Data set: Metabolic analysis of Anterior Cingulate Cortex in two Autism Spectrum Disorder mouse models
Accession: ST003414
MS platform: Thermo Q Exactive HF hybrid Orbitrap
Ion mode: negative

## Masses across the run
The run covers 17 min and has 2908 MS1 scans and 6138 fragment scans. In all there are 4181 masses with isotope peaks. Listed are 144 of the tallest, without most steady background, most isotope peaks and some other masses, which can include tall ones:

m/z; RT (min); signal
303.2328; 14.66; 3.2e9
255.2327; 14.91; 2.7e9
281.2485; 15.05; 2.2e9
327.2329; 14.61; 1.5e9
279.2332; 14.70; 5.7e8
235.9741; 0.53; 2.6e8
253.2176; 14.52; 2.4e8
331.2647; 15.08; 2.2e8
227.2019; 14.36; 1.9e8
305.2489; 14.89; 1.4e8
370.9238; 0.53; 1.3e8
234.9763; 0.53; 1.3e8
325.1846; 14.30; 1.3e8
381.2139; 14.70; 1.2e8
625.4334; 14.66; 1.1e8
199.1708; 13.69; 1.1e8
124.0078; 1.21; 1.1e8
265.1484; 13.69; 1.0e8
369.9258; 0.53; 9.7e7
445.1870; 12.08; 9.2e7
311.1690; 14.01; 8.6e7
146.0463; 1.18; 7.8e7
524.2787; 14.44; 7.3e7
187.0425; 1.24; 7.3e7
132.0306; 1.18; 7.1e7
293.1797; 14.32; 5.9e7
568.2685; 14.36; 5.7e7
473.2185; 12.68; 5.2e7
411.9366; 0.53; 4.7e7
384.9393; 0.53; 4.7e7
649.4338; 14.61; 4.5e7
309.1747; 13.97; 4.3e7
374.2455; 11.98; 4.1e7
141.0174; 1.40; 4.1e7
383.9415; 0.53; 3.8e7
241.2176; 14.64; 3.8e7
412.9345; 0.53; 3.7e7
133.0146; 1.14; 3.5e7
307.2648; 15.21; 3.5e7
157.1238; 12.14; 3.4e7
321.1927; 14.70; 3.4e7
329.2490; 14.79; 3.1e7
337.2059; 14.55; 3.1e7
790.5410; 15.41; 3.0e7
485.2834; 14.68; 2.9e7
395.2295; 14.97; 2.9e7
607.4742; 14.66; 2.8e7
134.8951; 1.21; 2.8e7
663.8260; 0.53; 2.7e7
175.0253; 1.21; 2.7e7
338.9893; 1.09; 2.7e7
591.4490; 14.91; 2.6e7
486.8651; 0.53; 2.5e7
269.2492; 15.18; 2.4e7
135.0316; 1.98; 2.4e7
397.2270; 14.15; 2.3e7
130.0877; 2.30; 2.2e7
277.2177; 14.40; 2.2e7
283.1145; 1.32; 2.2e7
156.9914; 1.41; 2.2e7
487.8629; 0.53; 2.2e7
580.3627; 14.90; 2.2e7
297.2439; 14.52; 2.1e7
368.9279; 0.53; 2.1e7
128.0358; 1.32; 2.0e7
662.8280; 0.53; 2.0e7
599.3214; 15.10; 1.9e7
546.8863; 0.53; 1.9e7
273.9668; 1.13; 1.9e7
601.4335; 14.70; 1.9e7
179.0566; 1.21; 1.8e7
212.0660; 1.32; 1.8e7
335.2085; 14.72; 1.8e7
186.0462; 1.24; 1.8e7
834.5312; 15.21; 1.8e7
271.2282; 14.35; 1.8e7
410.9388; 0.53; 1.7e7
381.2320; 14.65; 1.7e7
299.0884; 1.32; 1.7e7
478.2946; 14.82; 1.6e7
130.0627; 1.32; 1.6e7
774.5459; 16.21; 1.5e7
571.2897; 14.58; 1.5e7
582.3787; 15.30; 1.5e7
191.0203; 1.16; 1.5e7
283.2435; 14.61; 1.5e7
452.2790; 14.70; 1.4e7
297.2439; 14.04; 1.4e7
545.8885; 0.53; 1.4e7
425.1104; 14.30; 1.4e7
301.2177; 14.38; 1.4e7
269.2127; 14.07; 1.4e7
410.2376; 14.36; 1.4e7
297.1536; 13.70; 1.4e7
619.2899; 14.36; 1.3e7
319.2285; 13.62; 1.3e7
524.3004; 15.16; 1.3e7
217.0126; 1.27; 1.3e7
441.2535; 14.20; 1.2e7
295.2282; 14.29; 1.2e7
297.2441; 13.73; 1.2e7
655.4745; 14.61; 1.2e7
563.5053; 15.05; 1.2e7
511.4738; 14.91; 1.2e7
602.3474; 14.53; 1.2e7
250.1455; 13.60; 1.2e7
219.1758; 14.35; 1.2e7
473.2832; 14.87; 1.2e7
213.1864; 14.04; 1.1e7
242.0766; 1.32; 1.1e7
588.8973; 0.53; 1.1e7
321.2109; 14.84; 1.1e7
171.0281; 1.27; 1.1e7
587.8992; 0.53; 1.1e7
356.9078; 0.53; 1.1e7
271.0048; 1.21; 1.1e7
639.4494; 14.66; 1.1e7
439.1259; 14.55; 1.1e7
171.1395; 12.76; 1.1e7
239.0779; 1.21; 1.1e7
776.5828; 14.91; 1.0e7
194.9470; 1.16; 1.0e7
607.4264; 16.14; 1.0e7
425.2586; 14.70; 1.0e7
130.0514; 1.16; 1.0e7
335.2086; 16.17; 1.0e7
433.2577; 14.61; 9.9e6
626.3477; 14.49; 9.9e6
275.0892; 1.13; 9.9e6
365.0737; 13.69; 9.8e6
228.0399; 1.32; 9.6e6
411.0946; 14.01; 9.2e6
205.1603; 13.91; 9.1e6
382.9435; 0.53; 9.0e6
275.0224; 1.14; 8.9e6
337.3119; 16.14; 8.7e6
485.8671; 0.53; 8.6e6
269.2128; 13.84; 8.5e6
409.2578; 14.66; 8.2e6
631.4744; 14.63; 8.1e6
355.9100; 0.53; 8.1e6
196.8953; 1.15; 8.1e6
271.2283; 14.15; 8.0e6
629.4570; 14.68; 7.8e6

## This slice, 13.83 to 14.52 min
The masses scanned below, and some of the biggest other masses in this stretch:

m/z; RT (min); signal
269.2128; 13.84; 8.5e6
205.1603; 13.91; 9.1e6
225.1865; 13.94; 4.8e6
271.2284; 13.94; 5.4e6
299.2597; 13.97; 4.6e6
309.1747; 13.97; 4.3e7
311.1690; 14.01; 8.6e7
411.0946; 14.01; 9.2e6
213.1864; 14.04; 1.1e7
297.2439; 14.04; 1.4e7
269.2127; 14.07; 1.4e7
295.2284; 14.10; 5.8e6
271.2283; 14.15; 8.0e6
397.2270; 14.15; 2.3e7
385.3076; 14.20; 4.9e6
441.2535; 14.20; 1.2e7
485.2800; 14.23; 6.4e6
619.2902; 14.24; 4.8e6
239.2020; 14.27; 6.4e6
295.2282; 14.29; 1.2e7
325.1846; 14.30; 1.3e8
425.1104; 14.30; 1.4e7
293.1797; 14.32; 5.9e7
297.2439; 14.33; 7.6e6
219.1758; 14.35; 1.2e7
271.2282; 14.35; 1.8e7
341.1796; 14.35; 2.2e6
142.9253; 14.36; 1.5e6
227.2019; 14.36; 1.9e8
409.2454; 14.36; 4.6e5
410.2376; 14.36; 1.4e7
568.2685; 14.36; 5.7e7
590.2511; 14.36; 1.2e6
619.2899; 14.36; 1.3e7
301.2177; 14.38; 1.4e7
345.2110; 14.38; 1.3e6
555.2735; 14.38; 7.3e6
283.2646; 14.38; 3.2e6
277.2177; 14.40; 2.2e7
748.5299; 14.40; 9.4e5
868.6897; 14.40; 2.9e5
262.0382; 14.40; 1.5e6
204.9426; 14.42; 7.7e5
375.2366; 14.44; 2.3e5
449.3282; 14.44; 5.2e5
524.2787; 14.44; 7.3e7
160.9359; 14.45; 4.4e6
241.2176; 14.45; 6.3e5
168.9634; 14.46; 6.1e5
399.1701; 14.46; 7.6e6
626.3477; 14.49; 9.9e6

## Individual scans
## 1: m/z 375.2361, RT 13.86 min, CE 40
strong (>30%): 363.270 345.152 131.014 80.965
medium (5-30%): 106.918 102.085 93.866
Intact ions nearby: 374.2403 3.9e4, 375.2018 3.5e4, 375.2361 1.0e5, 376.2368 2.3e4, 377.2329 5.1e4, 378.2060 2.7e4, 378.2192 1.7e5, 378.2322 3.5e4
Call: Tentative composition C23H33O4-. What was isolated is the M+2 isotope of that ion.

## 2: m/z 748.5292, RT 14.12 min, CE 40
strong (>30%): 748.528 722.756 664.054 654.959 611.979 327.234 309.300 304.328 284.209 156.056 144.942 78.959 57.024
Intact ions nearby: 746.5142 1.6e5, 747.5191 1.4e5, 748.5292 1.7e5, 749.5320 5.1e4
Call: The ion is C43H75NO7P-. This scan alone may not settle the call. Much of the strong signal is not assigned to this ion.

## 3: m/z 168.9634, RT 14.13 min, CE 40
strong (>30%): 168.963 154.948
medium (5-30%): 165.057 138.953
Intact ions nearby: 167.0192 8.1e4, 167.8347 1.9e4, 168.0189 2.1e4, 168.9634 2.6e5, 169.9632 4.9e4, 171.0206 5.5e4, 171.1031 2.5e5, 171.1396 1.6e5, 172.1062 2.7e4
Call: Reads as inorganic or metal-containing ion. This scan alone may not settle the call. Estimated probability 0.78.

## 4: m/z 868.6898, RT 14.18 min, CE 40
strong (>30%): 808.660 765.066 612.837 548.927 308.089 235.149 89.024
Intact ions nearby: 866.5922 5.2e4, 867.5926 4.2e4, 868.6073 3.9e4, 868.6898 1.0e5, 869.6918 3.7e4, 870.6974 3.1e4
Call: Tentative composition C50H94NO10-.

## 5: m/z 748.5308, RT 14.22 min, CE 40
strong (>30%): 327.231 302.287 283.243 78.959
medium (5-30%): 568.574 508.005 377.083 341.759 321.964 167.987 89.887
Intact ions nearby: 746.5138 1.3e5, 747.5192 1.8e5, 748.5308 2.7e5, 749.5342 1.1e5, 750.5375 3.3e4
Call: Probably PE O-38:6, C43H76NO7P, as [M-H]-.

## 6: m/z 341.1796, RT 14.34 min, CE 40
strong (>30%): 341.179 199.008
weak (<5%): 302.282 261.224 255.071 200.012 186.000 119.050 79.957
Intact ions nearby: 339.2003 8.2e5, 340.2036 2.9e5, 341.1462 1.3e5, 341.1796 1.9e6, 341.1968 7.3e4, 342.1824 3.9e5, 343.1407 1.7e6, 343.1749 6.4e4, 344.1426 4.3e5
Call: The ion is C18H29O4S-. Estimated probability 1.00.
Annotated peaks: 341.179 precursor | 261.224 C18H29O- | 199.008 C8H7O4S-

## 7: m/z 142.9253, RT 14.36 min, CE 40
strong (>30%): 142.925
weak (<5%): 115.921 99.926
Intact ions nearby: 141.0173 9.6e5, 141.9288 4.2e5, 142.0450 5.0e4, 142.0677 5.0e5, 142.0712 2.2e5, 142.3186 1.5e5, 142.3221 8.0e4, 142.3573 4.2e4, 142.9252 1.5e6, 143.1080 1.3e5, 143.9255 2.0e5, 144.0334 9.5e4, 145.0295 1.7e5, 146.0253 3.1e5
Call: Tentative composition C3BrN2-.

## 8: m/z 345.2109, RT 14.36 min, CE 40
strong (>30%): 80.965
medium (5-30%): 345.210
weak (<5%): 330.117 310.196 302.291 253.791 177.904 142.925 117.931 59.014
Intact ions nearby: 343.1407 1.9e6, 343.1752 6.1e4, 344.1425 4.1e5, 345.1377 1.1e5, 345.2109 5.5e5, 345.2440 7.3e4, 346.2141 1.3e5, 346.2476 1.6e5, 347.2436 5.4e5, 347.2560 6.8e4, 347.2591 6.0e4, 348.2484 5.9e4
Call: Ranked ion formulas (unconfirmed): C18H33O4S-, score 0.08.

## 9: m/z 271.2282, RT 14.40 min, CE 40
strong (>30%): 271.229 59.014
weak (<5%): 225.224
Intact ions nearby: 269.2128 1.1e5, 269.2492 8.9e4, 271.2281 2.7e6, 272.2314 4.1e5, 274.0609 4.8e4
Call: Tentative composition C16H31O3-. Estimated probability 0.88.
Annotated peaks: 271.229 precursor | 59.014 C2H3O2-

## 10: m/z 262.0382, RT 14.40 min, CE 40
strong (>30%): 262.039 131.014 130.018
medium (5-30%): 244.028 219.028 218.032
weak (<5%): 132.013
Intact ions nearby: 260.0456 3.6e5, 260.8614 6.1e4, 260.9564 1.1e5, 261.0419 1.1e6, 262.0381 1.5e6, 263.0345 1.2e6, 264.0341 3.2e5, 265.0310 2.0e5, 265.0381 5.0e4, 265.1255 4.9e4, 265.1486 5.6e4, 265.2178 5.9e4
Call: Reads as metal adduct ion. Estimated probability 0.60.

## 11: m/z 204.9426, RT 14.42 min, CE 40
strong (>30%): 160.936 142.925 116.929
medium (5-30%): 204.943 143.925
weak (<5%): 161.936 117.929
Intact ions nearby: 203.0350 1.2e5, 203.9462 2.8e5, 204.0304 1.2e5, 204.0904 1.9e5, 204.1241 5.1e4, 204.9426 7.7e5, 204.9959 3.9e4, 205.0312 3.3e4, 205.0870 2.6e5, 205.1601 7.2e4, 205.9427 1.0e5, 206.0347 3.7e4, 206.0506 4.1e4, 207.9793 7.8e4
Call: Reads as inorganic or metal-containing ion. Estimated probability 0.80.

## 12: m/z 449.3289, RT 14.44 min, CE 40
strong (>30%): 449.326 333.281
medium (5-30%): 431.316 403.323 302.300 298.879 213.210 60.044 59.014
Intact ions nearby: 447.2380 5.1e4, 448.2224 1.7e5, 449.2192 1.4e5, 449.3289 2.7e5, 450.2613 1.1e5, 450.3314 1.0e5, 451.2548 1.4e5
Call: The ion is C27H45O5-. Estimated probability 0.96.
Annotated peaks: 449.326 precursor | 403.323 C26H43O3- | 333.281 C22H37O2- | 59.014 C2H3O2-

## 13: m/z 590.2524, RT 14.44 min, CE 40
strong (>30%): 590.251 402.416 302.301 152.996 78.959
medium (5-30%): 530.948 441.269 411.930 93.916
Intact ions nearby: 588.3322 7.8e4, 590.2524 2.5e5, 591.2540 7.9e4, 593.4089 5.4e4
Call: The ion is C28H42NNaO9P-. Another ion of the same compound would help confirm this.

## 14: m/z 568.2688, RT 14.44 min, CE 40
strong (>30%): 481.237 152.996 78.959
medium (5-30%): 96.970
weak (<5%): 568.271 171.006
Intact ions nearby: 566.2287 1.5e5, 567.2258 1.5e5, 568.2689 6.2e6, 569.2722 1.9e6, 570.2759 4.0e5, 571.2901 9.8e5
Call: Probably LPS 22:6, C28H44NO9P, as [M-H]-. Estimated probability 0.87.
Annotated peaks: 568.271 precursor | 481.237 C25H38O7P- | 152.996 C3H6O5P- | 96.970 H2O4P- | 78.959 O3P-

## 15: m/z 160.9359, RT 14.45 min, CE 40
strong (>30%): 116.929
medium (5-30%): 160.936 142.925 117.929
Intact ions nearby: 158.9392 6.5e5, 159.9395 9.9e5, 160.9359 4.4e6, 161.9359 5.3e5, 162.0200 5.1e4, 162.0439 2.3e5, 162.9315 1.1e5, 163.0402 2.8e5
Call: Reads as inorganic or metal-containing ion. Estimated probability 0.80.

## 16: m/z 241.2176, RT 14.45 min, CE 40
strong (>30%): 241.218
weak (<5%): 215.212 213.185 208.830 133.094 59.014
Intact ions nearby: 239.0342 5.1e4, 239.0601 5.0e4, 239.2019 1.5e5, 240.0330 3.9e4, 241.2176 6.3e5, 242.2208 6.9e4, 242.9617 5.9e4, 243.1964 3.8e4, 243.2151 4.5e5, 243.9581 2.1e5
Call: Tentative composition C15H29O2-.

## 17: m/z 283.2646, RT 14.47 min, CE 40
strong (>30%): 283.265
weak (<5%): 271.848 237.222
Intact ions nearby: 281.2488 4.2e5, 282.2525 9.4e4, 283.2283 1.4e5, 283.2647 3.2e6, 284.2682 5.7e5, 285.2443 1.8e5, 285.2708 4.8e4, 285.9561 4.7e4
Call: The ion is C18H35O2-. This scan alone may not settle the call.

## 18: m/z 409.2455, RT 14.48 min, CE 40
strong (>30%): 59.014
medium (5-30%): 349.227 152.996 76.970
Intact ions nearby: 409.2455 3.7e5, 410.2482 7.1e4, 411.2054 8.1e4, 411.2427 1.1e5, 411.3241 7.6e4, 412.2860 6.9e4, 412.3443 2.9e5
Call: Tentative composition C19H37O9-. This scan alone may not settle the call. Estimated probability 0.70.
Annotated peaks: 59.014 C2H3O2-

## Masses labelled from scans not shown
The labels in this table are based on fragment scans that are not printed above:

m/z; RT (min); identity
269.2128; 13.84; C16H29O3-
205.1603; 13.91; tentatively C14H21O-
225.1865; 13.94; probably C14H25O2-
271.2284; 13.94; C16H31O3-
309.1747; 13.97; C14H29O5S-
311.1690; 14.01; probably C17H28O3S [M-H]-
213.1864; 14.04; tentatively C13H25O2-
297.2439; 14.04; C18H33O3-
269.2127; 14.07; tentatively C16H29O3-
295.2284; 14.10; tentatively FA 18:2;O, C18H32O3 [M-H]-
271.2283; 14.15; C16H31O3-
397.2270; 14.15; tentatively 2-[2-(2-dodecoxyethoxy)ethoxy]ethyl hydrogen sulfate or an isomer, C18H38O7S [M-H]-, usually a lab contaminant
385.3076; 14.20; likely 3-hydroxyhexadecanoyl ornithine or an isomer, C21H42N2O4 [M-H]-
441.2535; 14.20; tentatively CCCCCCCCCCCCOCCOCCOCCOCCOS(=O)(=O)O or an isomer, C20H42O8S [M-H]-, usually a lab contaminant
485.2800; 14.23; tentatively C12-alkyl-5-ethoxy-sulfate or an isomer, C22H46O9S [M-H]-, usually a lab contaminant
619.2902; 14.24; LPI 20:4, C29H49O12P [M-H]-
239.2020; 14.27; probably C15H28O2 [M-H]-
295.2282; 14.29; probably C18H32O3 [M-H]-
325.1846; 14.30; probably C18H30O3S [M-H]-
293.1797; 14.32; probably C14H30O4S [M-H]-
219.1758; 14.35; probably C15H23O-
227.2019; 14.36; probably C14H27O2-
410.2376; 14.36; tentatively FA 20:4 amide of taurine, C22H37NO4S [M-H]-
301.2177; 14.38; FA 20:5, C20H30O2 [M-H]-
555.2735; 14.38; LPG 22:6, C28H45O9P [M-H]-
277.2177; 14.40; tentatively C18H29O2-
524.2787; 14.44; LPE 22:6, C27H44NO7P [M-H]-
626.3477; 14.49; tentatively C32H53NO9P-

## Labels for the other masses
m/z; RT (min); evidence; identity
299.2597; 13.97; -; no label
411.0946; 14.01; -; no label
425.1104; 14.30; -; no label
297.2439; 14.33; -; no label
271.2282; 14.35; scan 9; tentatively C16H31O3-
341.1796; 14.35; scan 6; C18H29O4S-
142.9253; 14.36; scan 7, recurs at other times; tentatively C3BrN2- (perhaps background, or a peak's tail)
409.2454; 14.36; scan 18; tentatively C19H37O9-
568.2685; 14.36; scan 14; likely LPS 22:6, C28H44NO9P [M-H]-
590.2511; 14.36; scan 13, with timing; probably [M+Na-2H]- of the molecule that gives 568.2685 (likely LPS 22:6)
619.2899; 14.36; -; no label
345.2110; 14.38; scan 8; no label
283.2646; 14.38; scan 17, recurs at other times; probably C18H35O2- (perhaps background, or a peak's tail)
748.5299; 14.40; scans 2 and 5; likely PE O-38:6, C43H76NO7P [M-H]-
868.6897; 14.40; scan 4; tentatively C50H94NO10-
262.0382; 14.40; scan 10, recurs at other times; probably a metal adduct ion (perhaps background, or a peak's tail)
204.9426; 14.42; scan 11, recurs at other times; probably an inorganic or metal-containing ion (perhaps background, or a peak's tail)
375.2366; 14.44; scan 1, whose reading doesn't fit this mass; no label
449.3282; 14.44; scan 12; C27H45O5-
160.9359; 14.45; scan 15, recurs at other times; probably an inorganic or metal-containing ion (perhaps background, or a peak's tail)
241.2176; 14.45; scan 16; tentatively C15H29O2-
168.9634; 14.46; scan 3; probably an inorganic or metal-containing ion
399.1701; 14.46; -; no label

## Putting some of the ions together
- At 14.36 min, 2 masses probably come from one molecule, likely LPS 22:6 (C28H44NO9P): 568.2685 [M-H]- and 590.2511 [M+Na-2H]-.